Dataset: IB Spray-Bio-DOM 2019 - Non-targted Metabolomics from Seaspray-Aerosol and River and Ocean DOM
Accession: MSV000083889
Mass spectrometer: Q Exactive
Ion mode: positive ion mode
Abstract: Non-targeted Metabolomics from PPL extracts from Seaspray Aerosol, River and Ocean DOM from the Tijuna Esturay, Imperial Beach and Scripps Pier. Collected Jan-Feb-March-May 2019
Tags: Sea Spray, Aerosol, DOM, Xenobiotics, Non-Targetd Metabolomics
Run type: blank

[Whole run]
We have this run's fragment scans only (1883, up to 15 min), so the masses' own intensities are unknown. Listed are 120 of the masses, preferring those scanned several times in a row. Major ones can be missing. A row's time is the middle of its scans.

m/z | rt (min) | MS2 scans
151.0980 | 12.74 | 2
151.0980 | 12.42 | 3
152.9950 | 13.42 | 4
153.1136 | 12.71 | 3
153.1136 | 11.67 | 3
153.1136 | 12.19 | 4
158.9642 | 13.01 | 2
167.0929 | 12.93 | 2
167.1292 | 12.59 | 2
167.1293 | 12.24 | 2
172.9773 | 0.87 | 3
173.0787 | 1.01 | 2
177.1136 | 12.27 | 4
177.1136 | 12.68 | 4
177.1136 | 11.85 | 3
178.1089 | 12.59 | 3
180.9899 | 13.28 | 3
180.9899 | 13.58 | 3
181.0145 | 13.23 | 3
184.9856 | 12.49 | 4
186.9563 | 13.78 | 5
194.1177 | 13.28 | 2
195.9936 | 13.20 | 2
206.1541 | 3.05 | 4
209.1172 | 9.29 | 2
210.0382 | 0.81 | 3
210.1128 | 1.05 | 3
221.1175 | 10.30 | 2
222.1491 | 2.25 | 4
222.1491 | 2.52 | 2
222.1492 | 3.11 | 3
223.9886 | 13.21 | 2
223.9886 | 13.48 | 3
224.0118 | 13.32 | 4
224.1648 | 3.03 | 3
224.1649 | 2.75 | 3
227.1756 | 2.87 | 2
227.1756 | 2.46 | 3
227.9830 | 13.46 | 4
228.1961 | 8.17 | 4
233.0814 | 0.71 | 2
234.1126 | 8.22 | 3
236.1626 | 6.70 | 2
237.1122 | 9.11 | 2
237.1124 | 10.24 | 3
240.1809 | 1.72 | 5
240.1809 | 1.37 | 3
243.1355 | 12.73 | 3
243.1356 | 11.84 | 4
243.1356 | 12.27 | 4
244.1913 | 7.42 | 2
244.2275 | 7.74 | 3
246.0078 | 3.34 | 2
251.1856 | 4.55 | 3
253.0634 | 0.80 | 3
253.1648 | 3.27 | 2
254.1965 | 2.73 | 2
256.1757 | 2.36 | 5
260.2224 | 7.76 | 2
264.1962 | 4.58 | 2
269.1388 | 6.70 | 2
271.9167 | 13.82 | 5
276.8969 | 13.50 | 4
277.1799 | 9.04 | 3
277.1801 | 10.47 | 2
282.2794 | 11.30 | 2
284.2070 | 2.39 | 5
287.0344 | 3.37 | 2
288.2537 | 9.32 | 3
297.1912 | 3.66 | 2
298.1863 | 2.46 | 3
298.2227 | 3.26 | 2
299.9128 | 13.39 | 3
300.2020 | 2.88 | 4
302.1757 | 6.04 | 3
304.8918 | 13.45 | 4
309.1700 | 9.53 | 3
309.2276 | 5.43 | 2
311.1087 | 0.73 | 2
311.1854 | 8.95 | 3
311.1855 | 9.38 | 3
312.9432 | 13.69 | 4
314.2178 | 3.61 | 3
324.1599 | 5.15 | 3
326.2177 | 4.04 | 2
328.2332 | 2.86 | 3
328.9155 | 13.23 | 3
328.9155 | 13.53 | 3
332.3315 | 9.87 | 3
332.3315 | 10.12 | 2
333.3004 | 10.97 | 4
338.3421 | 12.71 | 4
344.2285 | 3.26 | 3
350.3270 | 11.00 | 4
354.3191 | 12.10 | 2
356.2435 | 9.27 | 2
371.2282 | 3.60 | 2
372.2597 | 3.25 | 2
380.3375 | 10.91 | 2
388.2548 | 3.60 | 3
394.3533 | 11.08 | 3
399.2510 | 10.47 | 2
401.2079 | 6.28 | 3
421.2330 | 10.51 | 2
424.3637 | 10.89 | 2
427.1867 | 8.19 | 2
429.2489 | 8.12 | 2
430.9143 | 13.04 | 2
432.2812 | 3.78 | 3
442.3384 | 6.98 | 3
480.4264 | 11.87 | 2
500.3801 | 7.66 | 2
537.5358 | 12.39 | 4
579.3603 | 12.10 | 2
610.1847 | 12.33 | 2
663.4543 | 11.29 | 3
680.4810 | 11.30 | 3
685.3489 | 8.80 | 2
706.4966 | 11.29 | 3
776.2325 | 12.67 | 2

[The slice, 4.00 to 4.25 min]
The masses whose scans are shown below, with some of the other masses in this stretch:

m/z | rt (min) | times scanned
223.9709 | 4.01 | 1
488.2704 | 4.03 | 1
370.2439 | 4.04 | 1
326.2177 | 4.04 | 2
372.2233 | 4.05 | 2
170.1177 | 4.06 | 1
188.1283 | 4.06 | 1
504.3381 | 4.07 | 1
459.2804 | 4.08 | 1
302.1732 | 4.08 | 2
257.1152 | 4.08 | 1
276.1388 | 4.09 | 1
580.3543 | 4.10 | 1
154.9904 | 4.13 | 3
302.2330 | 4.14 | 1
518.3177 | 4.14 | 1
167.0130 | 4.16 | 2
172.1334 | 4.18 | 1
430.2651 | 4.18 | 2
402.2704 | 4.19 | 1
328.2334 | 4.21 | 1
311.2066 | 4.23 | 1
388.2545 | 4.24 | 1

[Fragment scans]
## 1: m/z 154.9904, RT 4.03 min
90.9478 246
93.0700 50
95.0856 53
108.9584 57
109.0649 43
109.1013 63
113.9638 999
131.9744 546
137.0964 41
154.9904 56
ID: Probably not a sample metabolite as such: iron adduct ion, FeC4H7N2O+.

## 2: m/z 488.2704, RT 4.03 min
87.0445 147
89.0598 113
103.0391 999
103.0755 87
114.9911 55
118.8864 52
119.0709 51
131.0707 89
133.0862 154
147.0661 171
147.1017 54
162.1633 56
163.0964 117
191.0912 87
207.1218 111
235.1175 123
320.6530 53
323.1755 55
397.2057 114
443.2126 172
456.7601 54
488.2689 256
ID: C20H42NO12+; most likely C20H38O12 as [M+NH4]+. No structure assigned. Class: Carboxylic acids and derivatives.
Ranked candidates for C20H38O12 [M+NH4]+: CCOC(=O)COCCOCCOCCOCCOCCOCCOCCOCC(=O)O (in silico), p=0.15; COC(=O)CCOCCOCCOCCOCCOCCOCCOCCOCC(=O)O, p=0.13; COC(=O)COCCOCCOCCOCCOCCOCCOCCOCC(=O)OC, p=0.04; CC(=O)OCCOCCOCCOCCOCCOCCOCCOCCOCC(=O)O, p=0.03; not listed, p=0.65
Assigned peaks: 87.0445: C4H7O2+; 89.0598: C4H9O2+; 103.0391: C4H7O3+; 103.0755: C5H11O2+; 119.0709: C5H11O3+; 131.0707: C6H11O3+; 133.0862: C6H13O3+; 147.0661: C6H11O4+; 147.1017: C7H15O3+; 163.0964: C7H15O4+; 191.0912: C8H15O5+; 235.1175: C10H19O6+; 443.2126: C18H35O12+ (loss of C2H7N); 488.2689: precursor

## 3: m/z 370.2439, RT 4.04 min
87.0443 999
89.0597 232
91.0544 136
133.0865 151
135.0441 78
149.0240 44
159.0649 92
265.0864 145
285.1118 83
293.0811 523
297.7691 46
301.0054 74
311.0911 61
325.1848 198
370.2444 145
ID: C16H36NO8+; most likely C16H32O8 as [M+NH4]+. No structure assigned.
Assigned peaks: 87.0443: C4H7O2+; 89.0597: C4H9O2+; 91.0544: C7H7+; 133.0865: C6H13O3+; 135.0441: C8H7O2+; 149.0240: C8H5O3+; 159.0649: C7H11O4+; 370.2444: precursor

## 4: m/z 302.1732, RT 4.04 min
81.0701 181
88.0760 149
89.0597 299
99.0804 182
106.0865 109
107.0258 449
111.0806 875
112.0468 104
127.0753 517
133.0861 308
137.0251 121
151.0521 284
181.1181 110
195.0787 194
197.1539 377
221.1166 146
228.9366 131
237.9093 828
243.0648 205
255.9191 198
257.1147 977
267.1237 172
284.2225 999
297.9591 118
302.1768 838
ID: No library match. No formula scored well. Precursor loses C2H7N to 257.1147. Fragments with one fitting formula: 133.0861 C6H13O3+, 127.0753 C7H11O2+, 111.0806 C7H11O+, 106.0865 C4H12NO2+, 99.0804 C6H11O+, 89.0597 C4H9O2+, 88.0760 C4H10NO+, 81.0701 C6H9+. Possible markers: 133.0861 (polyethylene glycol unit), 89.0597 (polyethylene glycol unit).

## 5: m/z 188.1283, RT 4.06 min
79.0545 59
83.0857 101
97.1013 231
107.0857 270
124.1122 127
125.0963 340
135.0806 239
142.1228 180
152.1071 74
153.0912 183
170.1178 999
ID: [M+H]+ of C9H17NO3; best candidate, uncertain: 9-amino-9-oxononanoic acid, NC(=O)CCCCCCCC(=O)O. Class: Fatty Acyls.
Ranked candidates for C9H17NO3 [M+H]+: 9-amino-9-oxononanoic acid, NC(=O)CCCCCCCC(=O)O, p=0.53; 8-amino-7-oxononanoic acid, CC(N)C(=O)CCCCCC(=O)O, p=0.07; 8-amino-2-methyl-8-oxooctanoic acid, CC(CCCCCC(N)=O)C(=O)O, p=0.05; not listed, p=0.35
Assigned peaks: 79.0545: C6H7+; 83.0857: C6H11+; 97.1013: C7H13+ (loss of C2H5NO3); 107.0857: C8H11+; 124.1122: C8H14N+ (loss of CH2O2 + H2O); 125.0963: C8H13O+ (loss of CH5NO2); 135.0806: C9H11O+ (loss of 2 H2O + NH3); 142.1228: C8H16NO+ (loss of CH2O2); 152.1071: C9H14NO+ (loss of 2 H2O); 153.0912: C9H13O2+ (loss of H2O + NH3); 170.1178: C9H16NO2+ (loss of H2O)

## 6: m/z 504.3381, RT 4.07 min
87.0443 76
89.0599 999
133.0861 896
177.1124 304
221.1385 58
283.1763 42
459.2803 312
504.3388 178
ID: [M+NH4]+ of C22H46O11; best candidate, uncertain: CCOCCOCCOCCOCCOCCOCCOCCOCCOCCOCCO. Class: Organooxygen compounds.
Ranked candidates for C22H46O11 [M+NH4]+: CCOCCOCCOCCOCCOCCOCCOCCOCCOCCOCCO, p=0.64; OCCOCCOCCOCCOCCCCOCCOCCOCCOCCOCCO, p=0.03; not listed, p=0.33
Assigned peaks: 87.0443: C4H7O2+; 89.0599: C4H9O2+; 133.0861: C6H13O3+; 177.1124: C8H17O4+; 221.1385: C10H21O5+; 283.1763: C12H27O7+; 459.2803: C20H43O11+ (loss of C2H7N); 504.3388: precursor

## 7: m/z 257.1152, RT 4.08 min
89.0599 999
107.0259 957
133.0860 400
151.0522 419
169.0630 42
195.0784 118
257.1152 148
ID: [M+H]+ of C10H21ClO5; best candidate, uncertain: 2-[2-[2-[2-(2-chloroethoxy)ethoxy]ethoxy]ethoxy]ethanol, OCCOCCOCCOCCOCCCl. Class: Organooxygen compounds.
Ranked candidates for C10H21ClO5 [M+H]+: 2-[2-[2-[2-(2-chloroethoxy)ethoxy]ethoxy]ethoxy]ethanol, OCCOCCOCCOCCOCCCl, p=0.65; not listed, p=0.35
Assigned peaks: 89.0599: C4H9O2+; 107.0259: C4H8ClO+; 133.0860: C6H13O3+; 151.0522: C6H12ClO2+; 169.0630: C6H14ClO3+ (loss of C4H8O2); 195.0784: C8H16ClO3+ (loss of C2H6O2); 257.1152: precursor

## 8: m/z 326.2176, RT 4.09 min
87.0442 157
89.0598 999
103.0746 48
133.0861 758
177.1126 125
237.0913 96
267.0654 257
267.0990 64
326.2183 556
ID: C14H32NO7+; most likely C14H28O7 as [M+NH4]+. No structure assigned.
Ranked candidates: 21-Crown-7, C1COCCOCCOCCOCCOCCOCCO1 as [M+NH4]+, p=0.27; C=COCCOCCOCCOCCOCCOCCO as [M+NH4]+, p=0.12; 2-methyl-1,3,6,9,12,15,18-heptaoxacycloicosane, CC1OCCOCCOCCOCCOCCOCCO1 as [M+NH4]+, p=0.07; NCCOCCOCCOCCOCCOCCOCCO as [M+H]+, p=0.03; not listed, p=0.51
Assigned peaks: 87.0442: C4H7O2+; 89.0598: C4H9O2+; 103.0746: C5H11O2+; 133.0861: C6H13O3+; 177.1126: C8H17O4+; 326.2183: precursor

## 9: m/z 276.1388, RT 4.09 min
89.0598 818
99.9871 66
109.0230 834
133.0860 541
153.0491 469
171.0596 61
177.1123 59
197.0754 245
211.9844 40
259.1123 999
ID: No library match. No formula scored well. Precursor loses NH3 to 259.1123. Fragments with one fitting formula: 133.0860 C6H13O3+, 89.0598 C4H9O2+. Possible markers: 133.0860 (polyethylene glycol unit), 89.0598 (polyethylene glycol unit).

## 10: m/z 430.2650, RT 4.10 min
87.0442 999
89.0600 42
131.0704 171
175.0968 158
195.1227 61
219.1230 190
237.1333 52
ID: Best ion formula, uncertain: C18H40NO10+.
Assigned peaks: 87.0442: C4H7O2+; 89.0600: C4H9O2+; 131.0704: C6H11O3+; 175.0968: C8H15O4+; 195.1227: C8H19O5+; 219.1230: C10H19O5+; 237.1333: C10H21O6+

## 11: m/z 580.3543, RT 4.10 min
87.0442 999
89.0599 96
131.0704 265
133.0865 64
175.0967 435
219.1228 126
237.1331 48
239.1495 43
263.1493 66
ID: Best ion formula, uncertain: C24H54NO14+. Class: Organooxygen compounds.
Ranked candidates for C24H50O14 [M+NH4]+: OCCOCCOCCOCCOCCOCCOCCOCCOCCOCCOCCOCCOO, p=0.19; OCCOCCOCCOCCOCCOCCOOCCOCCOCCOCCOCCOCCO, p=0.04; not listed, p=0.77
Assigned peaks: 87.0442: C4H7O2+; 89.0599: C4H9O2+; 131.0704: C6H11O3+; 133.0865: C6H13O3+; 175.0967: C8H15O4+; 219.1228: C10H19O5+; 237.1331: C10H21O6+; 239.1495: C10H23O6+; 263.1493: C12H23O6+

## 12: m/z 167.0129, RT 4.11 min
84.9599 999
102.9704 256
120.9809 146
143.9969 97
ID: Likely inorganic or metal-containing ion.

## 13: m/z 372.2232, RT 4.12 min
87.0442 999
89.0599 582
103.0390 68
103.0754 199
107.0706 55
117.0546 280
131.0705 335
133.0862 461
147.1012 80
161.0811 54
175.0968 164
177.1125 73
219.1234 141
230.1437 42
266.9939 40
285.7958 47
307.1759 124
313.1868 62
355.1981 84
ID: C15H34NO9+; most likely C15H30O9 as [M+NH4]+. No structure assigned.
Ranked candidates for C15H30O9 [M+NH4]+: O=C(O)CCOCCOCCOCCOCCOCCOCCO, p=0.12; CC(=O)OCCOCCOCCOCCOCCOCCOCO (in silico), p=0.05; CC(=O)OCOCCOCCOCCOCCOCCOCCO (in silico), p=0.04; not listed, p=0.79
Assigned peaks: 87.0442: C4H7O2+; 89.0599: C4H9O2+; 103.0390: C4H7O3+; 103.0754: C5H11O2+; 107.0706: C4H11O3+; 117.0546: C5H9O3+; 131.0705: C6H11O3+; 133.0862: C6H13O3+; 147.1012: C7H15O3+; 161.0811: C7H13O4+; 175.0968: C8H15O4+; 177.1125: C8H17O4+; 307.1759: C14H27O7+; 313.1868: C13H29O8+ (loss of C2H5NO)

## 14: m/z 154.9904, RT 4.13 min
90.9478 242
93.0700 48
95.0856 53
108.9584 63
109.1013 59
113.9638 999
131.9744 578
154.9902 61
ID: Probably not a sample metabolite as such: iron adduct ion, FeC4H7N2O+.

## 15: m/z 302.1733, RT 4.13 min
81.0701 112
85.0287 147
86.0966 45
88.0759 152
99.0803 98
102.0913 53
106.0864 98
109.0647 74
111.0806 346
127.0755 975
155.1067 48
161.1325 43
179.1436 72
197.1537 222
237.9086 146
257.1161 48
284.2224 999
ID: Best ion formula, uncertain: C16H25NNaO3+. Another ion of the same compound would help confirm this.
Assigned peaks: 81.0701: C6H9+; 85.0287: C4H5O2+; 86.0966: C5H12N+; 88.0759: C4H10NO+; 99.0803: C6H11O+; 102.0913: C5H12NO+; 106.0864: C4H12NO2+; 109.0647: C7H9O+; 111.0806: C7H11O+; 127.0755: C7H11O2+; 155.1067: C9H15O2+; 161.1325: C12H17+; 179.1436: C12H19O+; 197.1537: C12H21O2+; 257.1161: C14H18NaO3+ (loss of C2H7N)

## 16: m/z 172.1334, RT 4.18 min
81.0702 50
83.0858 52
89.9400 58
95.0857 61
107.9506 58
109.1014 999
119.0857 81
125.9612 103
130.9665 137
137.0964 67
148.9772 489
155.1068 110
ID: C9H18NO2+; most likely C9H14O2 as [M+NH4]+. No structure assigned.
Assigned peaks: 81.0702: C6H9+ (loss of C3H9NO2); 83.0858: C6H11+ (loss of C3H7NO2); 95.0857: C7H11+ (loss of C2H7NO2); 109.1014: C8H13+ (loss of CH5NO2); 119.0857: C9H11+ (loss of 2 H2O + NH3); 137.0964: C9H13O+ (loss of H2O + NH3); 155.1068: C9H15O2+ (loss of NH3)

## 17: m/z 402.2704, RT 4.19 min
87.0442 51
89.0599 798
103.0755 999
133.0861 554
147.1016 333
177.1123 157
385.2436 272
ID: [M+NH4]+ of C17H36O9, probably COCCOCCOCCOCCOCCOCCOCCOCCO. Class: Organooxygen compounds.
Ranked candidates for C17H36O9 [M+NH4]+: COCCOCCOCCOCCOCCOCCOCCOCCO, p=0.77; not listed, p=0.23
Assigned peaks: 87.0442: C4H7O2+; 89.0599: C4H9O2+; 103.0755: C5H11O2+ (*CCOCCOC); 133.0861: C6H13O3+; 147.1016: C7H15O3+ (*CCOCCOCCOC); 177.1123: C8H17O4+; 385.2436: C17H37O9+ (loss of NH3)

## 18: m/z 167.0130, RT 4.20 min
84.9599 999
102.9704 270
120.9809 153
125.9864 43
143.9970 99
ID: Likely inorganic or metal-containing ion.

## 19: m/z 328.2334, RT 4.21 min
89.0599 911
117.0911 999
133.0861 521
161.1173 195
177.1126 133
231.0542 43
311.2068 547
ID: [M+NH4]+ of C14H30O7, probably CCOCCOCCOCCOCCOCCOCCO. Class: Organooxygen compounds.
Ranked candidates for C14H30O7 [M+NH4]+: CCOCCOCCOCCOCCOCCOCCO, p=0.73; not listed, p=0.27
Assigned peaks: 89.0599: C4H9O2+; 117.0911: C6H13O2+ (*CCOCCOCC); 133.0861: C6H13O3+; 161.1173: C8H17O3+ (*CCOCCOCCOCC); 177.1126: C8H17O4+; 311.2068: C14H31O7+ (loss of NH3)

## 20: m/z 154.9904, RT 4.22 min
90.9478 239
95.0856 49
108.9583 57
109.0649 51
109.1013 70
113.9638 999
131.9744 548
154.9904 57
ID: Probably not a sample metabolite as such: iron adduct ion, FeC4H7N2O+.

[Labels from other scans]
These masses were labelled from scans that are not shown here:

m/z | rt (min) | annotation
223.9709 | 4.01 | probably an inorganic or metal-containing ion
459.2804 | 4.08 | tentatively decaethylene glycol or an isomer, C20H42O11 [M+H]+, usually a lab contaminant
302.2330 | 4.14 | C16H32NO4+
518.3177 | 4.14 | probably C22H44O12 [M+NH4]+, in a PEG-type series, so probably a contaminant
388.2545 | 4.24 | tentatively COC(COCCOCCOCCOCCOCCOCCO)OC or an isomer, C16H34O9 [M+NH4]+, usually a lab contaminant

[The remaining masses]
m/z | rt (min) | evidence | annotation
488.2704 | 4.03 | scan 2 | probably C20H38O12 [M+NH4]+
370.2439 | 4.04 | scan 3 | probably C16H32O8 [M+NH4]+, in a PEG-type series, so probably a contaminant
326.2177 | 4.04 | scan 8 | probably C14H28O7 [M+NH4]+, in a PEG-type series, so probably a contaminant
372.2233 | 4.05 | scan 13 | probably C15H30O9 [M+NH4]+
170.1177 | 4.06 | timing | probably [M+H-H2O]+ of the molecule that gives 188.1283 (tentatively 9-amino-9-oxononanoic acid)
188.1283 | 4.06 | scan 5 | tentatively 9-amino-9-oxononanoic acid, C9H17NO3 [M+H]+
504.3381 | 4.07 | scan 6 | tentatively CCOCCOCCOCCOCCOCCOCCOCCOCCOCCOCCO, C22H46O11 [M+NH4]+, usually a lab contaminant
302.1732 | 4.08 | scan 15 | tentatively C16H25NNaO3+
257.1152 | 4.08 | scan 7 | tentatively 2-[2-[2-[2-(2-chloroethoxy)ethoxy]ethoxy]ethoxy]ethanol, C10H21ClO5 [M+H]+, usually a lab contaminant
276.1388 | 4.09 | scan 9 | no label
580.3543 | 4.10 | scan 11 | tentatively C24H54NO14+, in a PEG-type series, so probably a contaminant
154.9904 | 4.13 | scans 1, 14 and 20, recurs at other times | probably an iron adduct ion (perhaps background, or a peak's tail)
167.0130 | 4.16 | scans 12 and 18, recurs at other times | probably an inorganic or metal-containing ion (perhaps background, or a peak's tail)
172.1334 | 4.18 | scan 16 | probably C9H14O2 [M+NH4]+
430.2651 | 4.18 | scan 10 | tentatively C18H40NO10+, in a PEG-type series, so probably a contaminant
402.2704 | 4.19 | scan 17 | likely COCCOCCOCCOCCOCCOCCOCCOCCO, C17H36O9 [M+NH4]+, usually a lab contaminant
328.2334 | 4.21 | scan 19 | likely CCOCCOCCOCCOCCOCCOCCO, C14H30O7 [M+NH4]+, usually a lab contaminant
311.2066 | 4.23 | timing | probably [M+H]+ of the molecule that gives 328.2334 (likely CCOCCOCCOCCOCCOCCOCCO), usually a lab contaminant

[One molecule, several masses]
- At 4.06 min, 2 masses probably come from one molecule, tentatively 9-amino-9-oxononanoic acid (C9H17NO3): 188.1283 [M+H]+ and 170.1177 [M+H-H2O]+.
- At 4.21 min, 2 masses probably come from one molecule, likely CCOCCOCCOCCOCCOCCOCCO (C14H30O7), usually a lab contaminant: 328.2334 [M+NH4]+ and 311.2066 [M+H]+.